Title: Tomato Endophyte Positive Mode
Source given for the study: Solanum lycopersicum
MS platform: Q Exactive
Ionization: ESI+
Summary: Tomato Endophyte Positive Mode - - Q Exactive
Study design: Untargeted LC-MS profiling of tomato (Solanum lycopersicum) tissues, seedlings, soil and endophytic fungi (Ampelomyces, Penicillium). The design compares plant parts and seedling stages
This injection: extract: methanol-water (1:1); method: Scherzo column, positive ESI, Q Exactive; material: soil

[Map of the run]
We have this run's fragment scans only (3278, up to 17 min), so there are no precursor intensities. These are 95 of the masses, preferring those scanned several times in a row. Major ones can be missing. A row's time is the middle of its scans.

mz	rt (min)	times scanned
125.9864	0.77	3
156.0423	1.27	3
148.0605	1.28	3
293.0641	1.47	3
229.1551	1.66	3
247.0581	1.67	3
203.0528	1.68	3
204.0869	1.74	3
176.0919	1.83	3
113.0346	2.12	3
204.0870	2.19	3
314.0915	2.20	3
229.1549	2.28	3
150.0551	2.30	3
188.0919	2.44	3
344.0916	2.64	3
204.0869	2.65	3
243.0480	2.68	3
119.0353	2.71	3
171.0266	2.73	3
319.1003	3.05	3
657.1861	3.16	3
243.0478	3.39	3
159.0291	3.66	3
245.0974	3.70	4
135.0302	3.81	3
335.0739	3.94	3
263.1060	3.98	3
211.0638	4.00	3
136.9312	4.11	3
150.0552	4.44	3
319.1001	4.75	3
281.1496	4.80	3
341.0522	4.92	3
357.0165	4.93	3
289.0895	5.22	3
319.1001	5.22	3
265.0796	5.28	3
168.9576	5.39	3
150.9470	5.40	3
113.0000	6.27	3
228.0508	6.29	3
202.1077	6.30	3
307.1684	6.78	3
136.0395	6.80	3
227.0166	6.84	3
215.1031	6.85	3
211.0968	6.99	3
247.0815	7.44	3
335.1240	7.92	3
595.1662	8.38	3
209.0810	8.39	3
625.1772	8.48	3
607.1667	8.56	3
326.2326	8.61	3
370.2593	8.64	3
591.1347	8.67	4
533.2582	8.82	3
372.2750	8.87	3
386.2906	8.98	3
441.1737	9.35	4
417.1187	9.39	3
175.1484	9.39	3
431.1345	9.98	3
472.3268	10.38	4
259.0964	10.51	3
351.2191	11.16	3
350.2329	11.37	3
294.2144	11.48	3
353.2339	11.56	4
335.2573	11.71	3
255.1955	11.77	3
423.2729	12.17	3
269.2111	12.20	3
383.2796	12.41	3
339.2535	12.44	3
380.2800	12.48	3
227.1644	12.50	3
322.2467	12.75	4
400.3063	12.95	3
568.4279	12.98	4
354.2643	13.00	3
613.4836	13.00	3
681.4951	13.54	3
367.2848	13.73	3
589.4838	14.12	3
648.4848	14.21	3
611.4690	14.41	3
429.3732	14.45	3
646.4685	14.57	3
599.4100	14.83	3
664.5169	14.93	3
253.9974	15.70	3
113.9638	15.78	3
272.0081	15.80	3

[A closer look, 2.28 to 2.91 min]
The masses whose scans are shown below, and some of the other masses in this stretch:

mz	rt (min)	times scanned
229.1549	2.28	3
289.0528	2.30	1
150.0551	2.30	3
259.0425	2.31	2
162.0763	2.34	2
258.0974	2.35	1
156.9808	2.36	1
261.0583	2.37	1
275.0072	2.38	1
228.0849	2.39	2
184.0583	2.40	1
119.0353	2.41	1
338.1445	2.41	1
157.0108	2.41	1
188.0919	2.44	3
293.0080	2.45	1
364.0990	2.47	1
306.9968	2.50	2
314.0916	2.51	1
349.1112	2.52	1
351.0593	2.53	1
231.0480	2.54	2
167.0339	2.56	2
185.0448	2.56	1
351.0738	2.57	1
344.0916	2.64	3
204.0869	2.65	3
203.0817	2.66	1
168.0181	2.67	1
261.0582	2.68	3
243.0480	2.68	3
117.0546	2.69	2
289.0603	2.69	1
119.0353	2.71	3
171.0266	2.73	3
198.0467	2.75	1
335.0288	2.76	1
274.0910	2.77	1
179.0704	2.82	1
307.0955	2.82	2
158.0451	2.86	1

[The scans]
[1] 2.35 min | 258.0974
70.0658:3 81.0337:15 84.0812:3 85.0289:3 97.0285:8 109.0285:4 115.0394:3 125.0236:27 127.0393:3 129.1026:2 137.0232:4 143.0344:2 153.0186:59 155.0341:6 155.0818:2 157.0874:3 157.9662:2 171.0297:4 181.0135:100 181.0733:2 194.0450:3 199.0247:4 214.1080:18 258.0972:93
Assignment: The ion is C11H16NO6+.
Annotated peaks: 258.0972 = precursor; 214.1080 = C10H16NO4+; 181.0135 = C8H5O5+; 155.0341 = C7H7O4+; 153.0186 = C7H5O4+; 125.0236 = C6H5O3+; 97.0285 = C5H5O2+; 81.0337 = C5H5O+

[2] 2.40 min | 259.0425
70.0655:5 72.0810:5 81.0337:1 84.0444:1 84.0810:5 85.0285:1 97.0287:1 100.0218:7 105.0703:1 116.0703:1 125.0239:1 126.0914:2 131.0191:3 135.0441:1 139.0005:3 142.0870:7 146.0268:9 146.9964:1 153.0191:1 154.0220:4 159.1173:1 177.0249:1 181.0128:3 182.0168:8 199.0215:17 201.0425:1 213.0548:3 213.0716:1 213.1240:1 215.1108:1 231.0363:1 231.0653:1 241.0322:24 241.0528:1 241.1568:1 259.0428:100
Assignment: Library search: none. No formula scored well. Losses from the precursor: H2O to 241.0322, C2H4O2 to 199.0215. Small ions: 97.0287 C5H5O2+, 84.0444 C4H6NO+.

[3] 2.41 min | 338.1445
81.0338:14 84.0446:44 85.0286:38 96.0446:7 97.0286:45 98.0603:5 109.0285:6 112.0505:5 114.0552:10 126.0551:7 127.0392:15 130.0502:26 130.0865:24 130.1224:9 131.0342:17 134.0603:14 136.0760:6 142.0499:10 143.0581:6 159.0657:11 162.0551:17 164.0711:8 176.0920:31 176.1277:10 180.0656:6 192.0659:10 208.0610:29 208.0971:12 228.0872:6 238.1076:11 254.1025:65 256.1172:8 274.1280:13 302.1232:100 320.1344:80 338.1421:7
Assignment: Ion C13H24NO9+, likely [M+H]+ of C13H23NO9; structure open. Likely class: Carboxylic acids and derivatives.
Structure candidates for C13H23NO9 [M+H]+, most likely first: CCOC(=O)CCC(NCC(=O)C(O)C(O)C(O)CO)C(=O)O (in silico) (0.15); none of these (0.85)
Annotated peaks: 338.1421 = precursor; 320.1344 = C13H22NO8+; 302.1232 = C13H20NO7+; 274.1280 = C12H20NO6+; 256.1172 = C12H18NO5+; 254.1025 = C12H16NO5+; 238.1076 = C12H16NO4+; 228.0872 = C10H14NO5+; 208.0971 = C11H14NO3+; 208.0610 = C10H10NO4+; 192.0659 = C10H10NO3+; 180.0656 = C9H10NO3+; 176.1277 = C8H18NO3+; 176.0920 = C7H14NO4+; 164.0711 = C9H10NO2+; 162.0551 = C9H8NO2+; 159.0657 = C7H11O4+; 142.0499 = C6H8NO3+; 136.0760 = C8H10NO+; 134.0603 = C8H8NO+; 131.0342 = C5H7O4+; 130.1224 = C7H16NO+; 130.0865 = C6H12NO2+; 130.0502 = C5H8NO3+; 127.0392 = C6H7O3+; 126.0551 = C6H8NO2+; 114.0552 = C5H8NO2+; 109.0285 = C6H5O2+; 98.0603 = C5H8NO+; 97.0286 = C5H5O2+; 96.0446 = C5H6NO+; 85.0286 = C4H5O2+; 84.0446 = C4H6NO+; 81.0338 = C5H5O+

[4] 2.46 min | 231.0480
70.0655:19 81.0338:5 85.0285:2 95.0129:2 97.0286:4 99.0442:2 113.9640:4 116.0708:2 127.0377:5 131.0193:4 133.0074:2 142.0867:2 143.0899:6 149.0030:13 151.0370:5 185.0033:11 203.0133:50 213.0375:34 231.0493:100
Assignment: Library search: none. No formula scored well. Losses from the precursor: H2O to 213.0375. Small ions: 81.0338 C5H5O+.

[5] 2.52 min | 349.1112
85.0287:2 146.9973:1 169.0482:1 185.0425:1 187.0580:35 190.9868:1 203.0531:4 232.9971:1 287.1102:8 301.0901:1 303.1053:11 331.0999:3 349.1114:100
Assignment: Ion C12H22NaO10+, likely [M+Na]+ of C12H22O10; structure open.
Annotated peaks: 349.1114 = precursor; 331.0999 = C12H20NaO9+; 303.1053 = C11H20NaO8+; 287.1102 = C11H20NaO7+; 203.0531 = C6H12NaO6+; 187.0580 = C6H12NaO5+; 185.0425 = C6H10NaO5+; 85.0287 = C4H5O2+

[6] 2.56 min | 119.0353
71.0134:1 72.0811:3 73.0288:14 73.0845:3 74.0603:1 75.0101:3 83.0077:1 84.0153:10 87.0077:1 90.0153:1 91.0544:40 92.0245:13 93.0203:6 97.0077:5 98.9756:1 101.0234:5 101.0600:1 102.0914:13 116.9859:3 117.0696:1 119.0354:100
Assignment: The ion is C5H3N4+. This scan alone may not settle the call.

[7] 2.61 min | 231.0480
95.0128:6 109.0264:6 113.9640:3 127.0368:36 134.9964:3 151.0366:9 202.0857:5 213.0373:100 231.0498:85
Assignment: Ion formula probably C7H12NaO7+.
Structure candidates for C7H12O7 [M+Na]+, most likely first: O=C1OC(C(O)C(O)CO)C(O)C1O (0.13); none of these (0.87)
Annotated peaks: 231.0498 = precursor; 213.0373 = C7H10NaO6+; 151.0366 = C6H8NaO3+; 127.0368 = C4H8NaO3+; 109.0264 = C4H6NaO2+; 95.0128 = C5H3O2+

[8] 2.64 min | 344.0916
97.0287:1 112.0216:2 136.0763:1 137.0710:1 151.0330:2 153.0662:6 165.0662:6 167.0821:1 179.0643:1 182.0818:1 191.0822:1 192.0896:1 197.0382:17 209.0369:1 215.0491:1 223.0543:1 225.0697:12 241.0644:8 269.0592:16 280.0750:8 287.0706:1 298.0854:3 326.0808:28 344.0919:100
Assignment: Ion C13H18N3O6S+, likely [M+H]+ of C13H17N3O6S; structure open.
Annotated peaks: 344.0919 = precursor; 326.0808 = C13H16N3O5S+; 298.0854 = C12H16N3O4S+; 280.0750 = C12H14N3O3S+; 269.0592 = C11H13N2O4S+; 241.0644 = C10H13N2O3S+; 225.0697 = C10H13N2O2S+; 223.0543 = C10H11N2O2S+; 197.0382 = C8H9N2O2S+; 165.0662 = C8H9N2O2+; 153.0662 = C7H9N2O2+; 151.0330 = C7H7N2S+; 137.0710 = C7H9N2O+; 112.0216 = C5H6NS+

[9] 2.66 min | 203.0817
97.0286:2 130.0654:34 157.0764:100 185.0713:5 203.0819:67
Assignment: The ion is C11H11N2O2+.
Structure candidates for C11H10N2O2 [M+H]+, most likely first: Imino-tryptophan, N=C(Cc1c[nH]c2ccccc12)C(=O)O (0.10); none of these (0.90)
Annotated peaks: 203.0819 = precursor; 185.0713 = C11H9N2O+; 157.0764 = C10H9N2+; 130.0654 = C9H8N+

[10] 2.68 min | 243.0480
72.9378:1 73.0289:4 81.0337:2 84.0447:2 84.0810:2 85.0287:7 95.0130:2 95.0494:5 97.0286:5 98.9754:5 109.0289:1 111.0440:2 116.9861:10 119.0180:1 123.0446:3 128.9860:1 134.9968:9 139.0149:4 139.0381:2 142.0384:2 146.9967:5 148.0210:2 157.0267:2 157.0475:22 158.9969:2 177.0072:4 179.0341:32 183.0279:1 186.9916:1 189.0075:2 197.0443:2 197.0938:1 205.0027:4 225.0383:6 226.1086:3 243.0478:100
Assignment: Ion formula probably C8H12NaO7+.

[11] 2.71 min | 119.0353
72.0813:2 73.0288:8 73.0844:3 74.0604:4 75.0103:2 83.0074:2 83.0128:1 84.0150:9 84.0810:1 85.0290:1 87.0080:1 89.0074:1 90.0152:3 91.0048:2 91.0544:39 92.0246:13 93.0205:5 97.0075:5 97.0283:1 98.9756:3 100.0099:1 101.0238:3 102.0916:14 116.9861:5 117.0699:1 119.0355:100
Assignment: The ion is C5H3N4+. This ion alone may not settle the call.

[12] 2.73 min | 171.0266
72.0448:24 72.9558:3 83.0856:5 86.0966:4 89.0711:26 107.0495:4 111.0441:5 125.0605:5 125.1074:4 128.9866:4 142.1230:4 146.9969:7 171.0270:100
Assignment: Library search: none. No formula scored well.

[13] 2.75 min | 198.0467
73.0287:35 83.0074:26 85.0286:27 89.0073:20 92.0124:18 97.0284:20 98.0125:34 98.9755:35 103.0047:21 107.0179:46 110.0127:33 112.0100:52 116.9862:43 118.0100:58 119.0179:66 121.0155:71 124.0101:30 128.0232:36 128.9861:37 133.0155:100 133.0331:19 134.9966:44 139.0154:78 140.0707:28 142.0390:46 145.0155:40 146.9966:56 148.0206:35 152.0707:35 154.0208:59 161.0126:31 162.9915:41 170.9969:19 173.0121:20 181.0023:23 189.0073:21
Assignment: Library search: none. No formula scored well. Small ions: 152.0707 C8H10NO2+.

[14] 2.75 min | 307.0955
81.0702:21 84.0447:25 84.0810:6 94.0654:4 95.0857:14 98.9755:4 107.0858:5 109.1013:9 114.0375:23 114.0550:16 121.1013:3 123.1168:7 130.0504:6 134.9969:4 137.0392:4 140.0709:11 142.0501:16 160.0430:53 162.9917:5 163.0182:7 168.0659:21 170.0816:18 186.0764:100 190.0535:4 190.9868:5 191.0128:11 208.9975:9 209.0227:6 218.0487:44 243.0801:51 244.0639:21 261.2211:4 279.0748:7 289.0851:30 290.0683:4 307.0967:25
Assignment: Ion formula probably C11H19N2O6S+.
Annotated peaks: 307.0967 = precursor; 289.0851 = C11H17N2O5S+; 244.0639 = C10H14NO4S+; 243.0801 = C10H15N2O3S+; 218.0487 = C8H12NO4S+; 209.0227 = C5H9N2O5S+; 191.0128 = C5H7N2O4S+; 190.0535 = C7H12NO3S+; 186.0764 = C8H12NO4+; 170.0816 = C8H12NO3+; 168.0659 = C8H10NO3+; 163.0182 = C4H7N2O3S+; 160.0430 = C6H10NO2S+; 142.0501 = C6H8NO3+; 140.0709 = C7H10NO2+; 130.0504 = C5H8NO3+; 123.1168 = C9H15+; 114.0550 = C5H8NO2+; 114.0375 = C5H8NS+; 109.1013 = C8H13+; 107.0858 = C8H11+; 98.9755 = H3O4S+; 95.0857 = C7H11+; 94.0654 = C6H8N+; 84.0810 = C5H10N+; 84.0447 = C4H6NO+; 81.0702 = C6H9+

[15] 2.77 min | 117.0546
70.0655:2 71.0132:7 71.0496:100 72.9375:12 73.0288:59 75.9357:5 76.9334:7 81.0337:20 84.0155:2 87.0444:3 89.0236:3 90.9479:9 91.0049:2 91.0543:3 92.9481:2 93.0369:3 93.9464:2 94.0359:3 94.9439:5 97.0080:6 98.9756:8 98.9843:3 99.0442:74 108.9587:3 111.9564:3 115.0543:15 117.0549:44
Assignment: Ion C5H9O3+, likely [M+H]+ of C5H8O3; structure open.
Annotated peaks: 117.0549 = precursor; 99.0442 = C5H7O2+; 81.0337 = C5H5O+; 73.0288 = C3H5O2+; 71.0496 = C4H7O+; 71.0132 = C3H3O2+

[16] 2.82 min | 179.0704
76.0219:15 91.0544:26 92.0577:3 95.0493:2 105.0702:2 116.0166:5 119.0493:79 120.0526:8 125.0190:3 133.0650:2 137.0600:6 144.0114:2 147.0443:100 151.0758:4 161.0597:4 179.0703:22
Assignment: Likely Methyl 4-hydroxycinnamate, COC(=O)C=Cc1ccc(O)cc1 or a close isomer (C10H10O3, [M+H]+).
Structure candidates for C10H10O3 [M+H]+, most likely first: Methyl 4-hydroxycinnamate, COC(=O)C=Cc1ccc(O)cc1 (0.32); methyl (2E)-3-(3-hydroxyphenyl)acrylate, COC(=O)C=Cc1cccc(O)c1 (0.04); none of these (0.64)
Annotated peaks: 179.0703 = precursor; 161.0597 = C10H9O2+; 151.0758 = C9H11O2+; 147.0443 = C9H7O2+; 137.0600 = C8H9O2+; 119.0493 = C8H7O+; 91.0544 = C7H7+

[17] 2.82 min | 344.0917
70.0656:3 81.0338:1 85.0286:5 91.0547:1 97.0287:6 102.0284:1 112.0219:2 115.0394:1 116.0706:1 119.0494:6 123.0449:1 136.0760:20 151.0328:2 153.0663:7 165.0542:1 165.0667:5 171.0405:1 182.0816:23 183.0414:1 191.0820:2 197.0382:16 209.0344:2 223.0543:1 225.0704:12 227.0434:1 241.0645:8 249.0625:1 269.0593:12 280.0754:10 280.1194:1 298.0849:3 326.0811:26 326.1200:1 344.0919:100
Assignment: Ion formula probably C13H18N3O6S+. This scan alone may not settle the call.
Annotated peaks: 344.0919 = precursor; 326.0811 = C13H16N3O5S+; 298.0849 = C12H16N3O4S+; 280.0754 = C12H14N3O3S+; 269.0593 = C11H13N2O4S+; 241.0645 = C10H13N2O3S+; 225.0704 = C10H13N2O2S+; 223.0543 = C10H11N2O2S+; 197.0382 = C8H9N2O2S+; 191.0820 = C10H11N2O2+; 182.0816 = C9H12NO3+; 171.0405 = C6H7N2O4+; 165.0667 = C8H9N2O2+; 165.0542 = C9H9O3+; 153.0663 = C7H9N2O2+; 151.0328 = C7H7N2S+; 136.0760 = C8H10NO+; 119.0494 = C8H7O+; 112.0219 = C5H6NS+; 97.0287 = C5H5O2+; 91.0547 = C7H7+; 85.0286 = C4H5O2+; 70.0656 = C4H8N+

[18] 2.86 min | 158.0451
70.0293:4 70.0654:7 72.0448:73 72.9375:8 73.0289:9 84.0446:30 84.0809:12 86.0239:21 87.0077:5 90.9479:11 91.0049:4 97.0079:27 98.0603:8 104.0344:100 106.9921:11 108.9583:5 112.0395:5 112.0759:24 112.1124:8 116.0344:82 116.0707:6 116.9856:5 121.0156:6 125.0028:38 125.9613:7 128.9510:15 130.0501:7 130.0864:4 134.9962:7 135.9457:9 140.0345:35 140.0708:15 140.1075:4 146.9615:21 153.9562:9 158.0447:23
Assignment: The ion is C6H8NO4+.
Annotated peaks: 158.0447 = precursor; 140.0345 = C6H6NO3+; 130.0501 = C5H8NO3+; 116.0344 = C4H6NO3+; 112.0395 = C5H6NO2+; 104.0344 = C3H6NO3+; 87.0077 = C3H3O3+; 86.0239 = C3H4NO2+; 84.0446 = C4H6NO+; 73.0289 = C3H5O2+; 72.0448 = C3H6NO+; 70.0654 = C4H8N+

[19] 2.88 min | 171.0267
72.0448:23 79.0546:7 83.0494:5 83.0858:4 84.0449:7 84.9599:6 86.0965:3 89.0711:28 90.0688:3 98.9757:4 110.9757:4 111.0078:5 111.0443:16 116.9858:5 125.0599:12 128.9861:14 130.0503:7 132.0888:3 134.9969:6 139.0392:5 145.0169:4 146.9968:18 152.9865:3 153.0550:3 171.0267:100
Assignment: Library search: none. No formula scored well.

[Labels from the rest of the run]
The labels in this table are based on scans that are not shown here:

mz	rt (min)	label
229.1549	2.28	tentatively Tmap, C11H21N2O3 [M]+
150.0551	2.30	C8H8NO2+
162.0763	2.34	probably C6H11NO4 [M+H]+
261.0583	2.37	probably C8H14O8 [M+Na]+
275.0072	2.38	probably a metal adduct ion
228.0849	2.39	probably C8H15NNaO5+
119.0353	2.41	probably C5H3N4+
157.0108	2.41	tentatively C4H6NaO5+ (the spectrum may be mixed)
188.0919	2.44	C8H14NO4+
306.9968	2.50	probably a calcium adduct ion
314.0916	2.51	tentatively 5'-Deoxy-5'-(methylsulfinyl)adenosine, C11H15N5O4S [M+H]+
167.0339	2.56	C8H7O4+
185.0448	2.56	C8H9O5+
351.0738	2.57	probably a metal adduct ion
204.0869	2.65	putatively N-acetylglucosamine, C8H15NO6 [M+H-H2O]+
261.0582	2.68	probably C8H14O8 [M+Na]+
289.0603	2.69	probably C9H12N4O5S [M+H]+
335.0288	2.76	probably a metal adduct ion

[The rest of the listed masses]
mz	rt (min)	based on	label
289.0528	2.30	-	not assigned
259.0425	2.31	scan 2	not assigned
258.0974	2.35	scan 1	C11H16NO6+
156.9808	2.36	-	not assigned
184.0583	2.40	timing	probably [M+Na]+ of the molecule that gives 162.0763 (C6H11NO4)
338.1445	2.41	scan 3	probably C13H23NO9 [M+H]+
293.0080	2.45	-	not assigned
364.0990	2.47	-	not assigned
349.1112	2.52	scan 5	probably C12H22O10 [M+Na]+
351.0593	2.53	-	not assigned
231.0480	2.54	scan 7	tentatively C7H12NaO7+
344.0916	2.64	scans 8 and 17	probably C13H17N3O6S [M+H]+
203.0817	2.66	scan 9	C11H11N2O2+
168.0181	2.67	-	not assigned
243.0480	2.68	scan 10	tentatively C8H12NaO7+
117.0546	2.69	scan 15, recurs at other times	probably C5H8O3 [M+H]+ (perhaps background, or a peak's tail)
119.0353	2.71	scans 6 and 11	probably C5H3N4+
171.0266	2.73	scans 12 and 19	not assigned
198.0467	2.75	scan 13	not assigned
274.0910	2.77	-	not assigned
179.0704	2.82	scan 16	likely Methyl 4-hydroxycinnamate or an isomer, C10H10O3 [M+H]+
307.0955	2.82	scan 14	tentatively C11H19N2O6S+
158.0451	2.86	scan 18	C6H8NO4+

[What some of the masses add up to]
- At 2.34 min, 2 masses probably come from one molecule, C6H11NO4: 162.0763 [M+H]+ and 184.0583 [M+Na]+.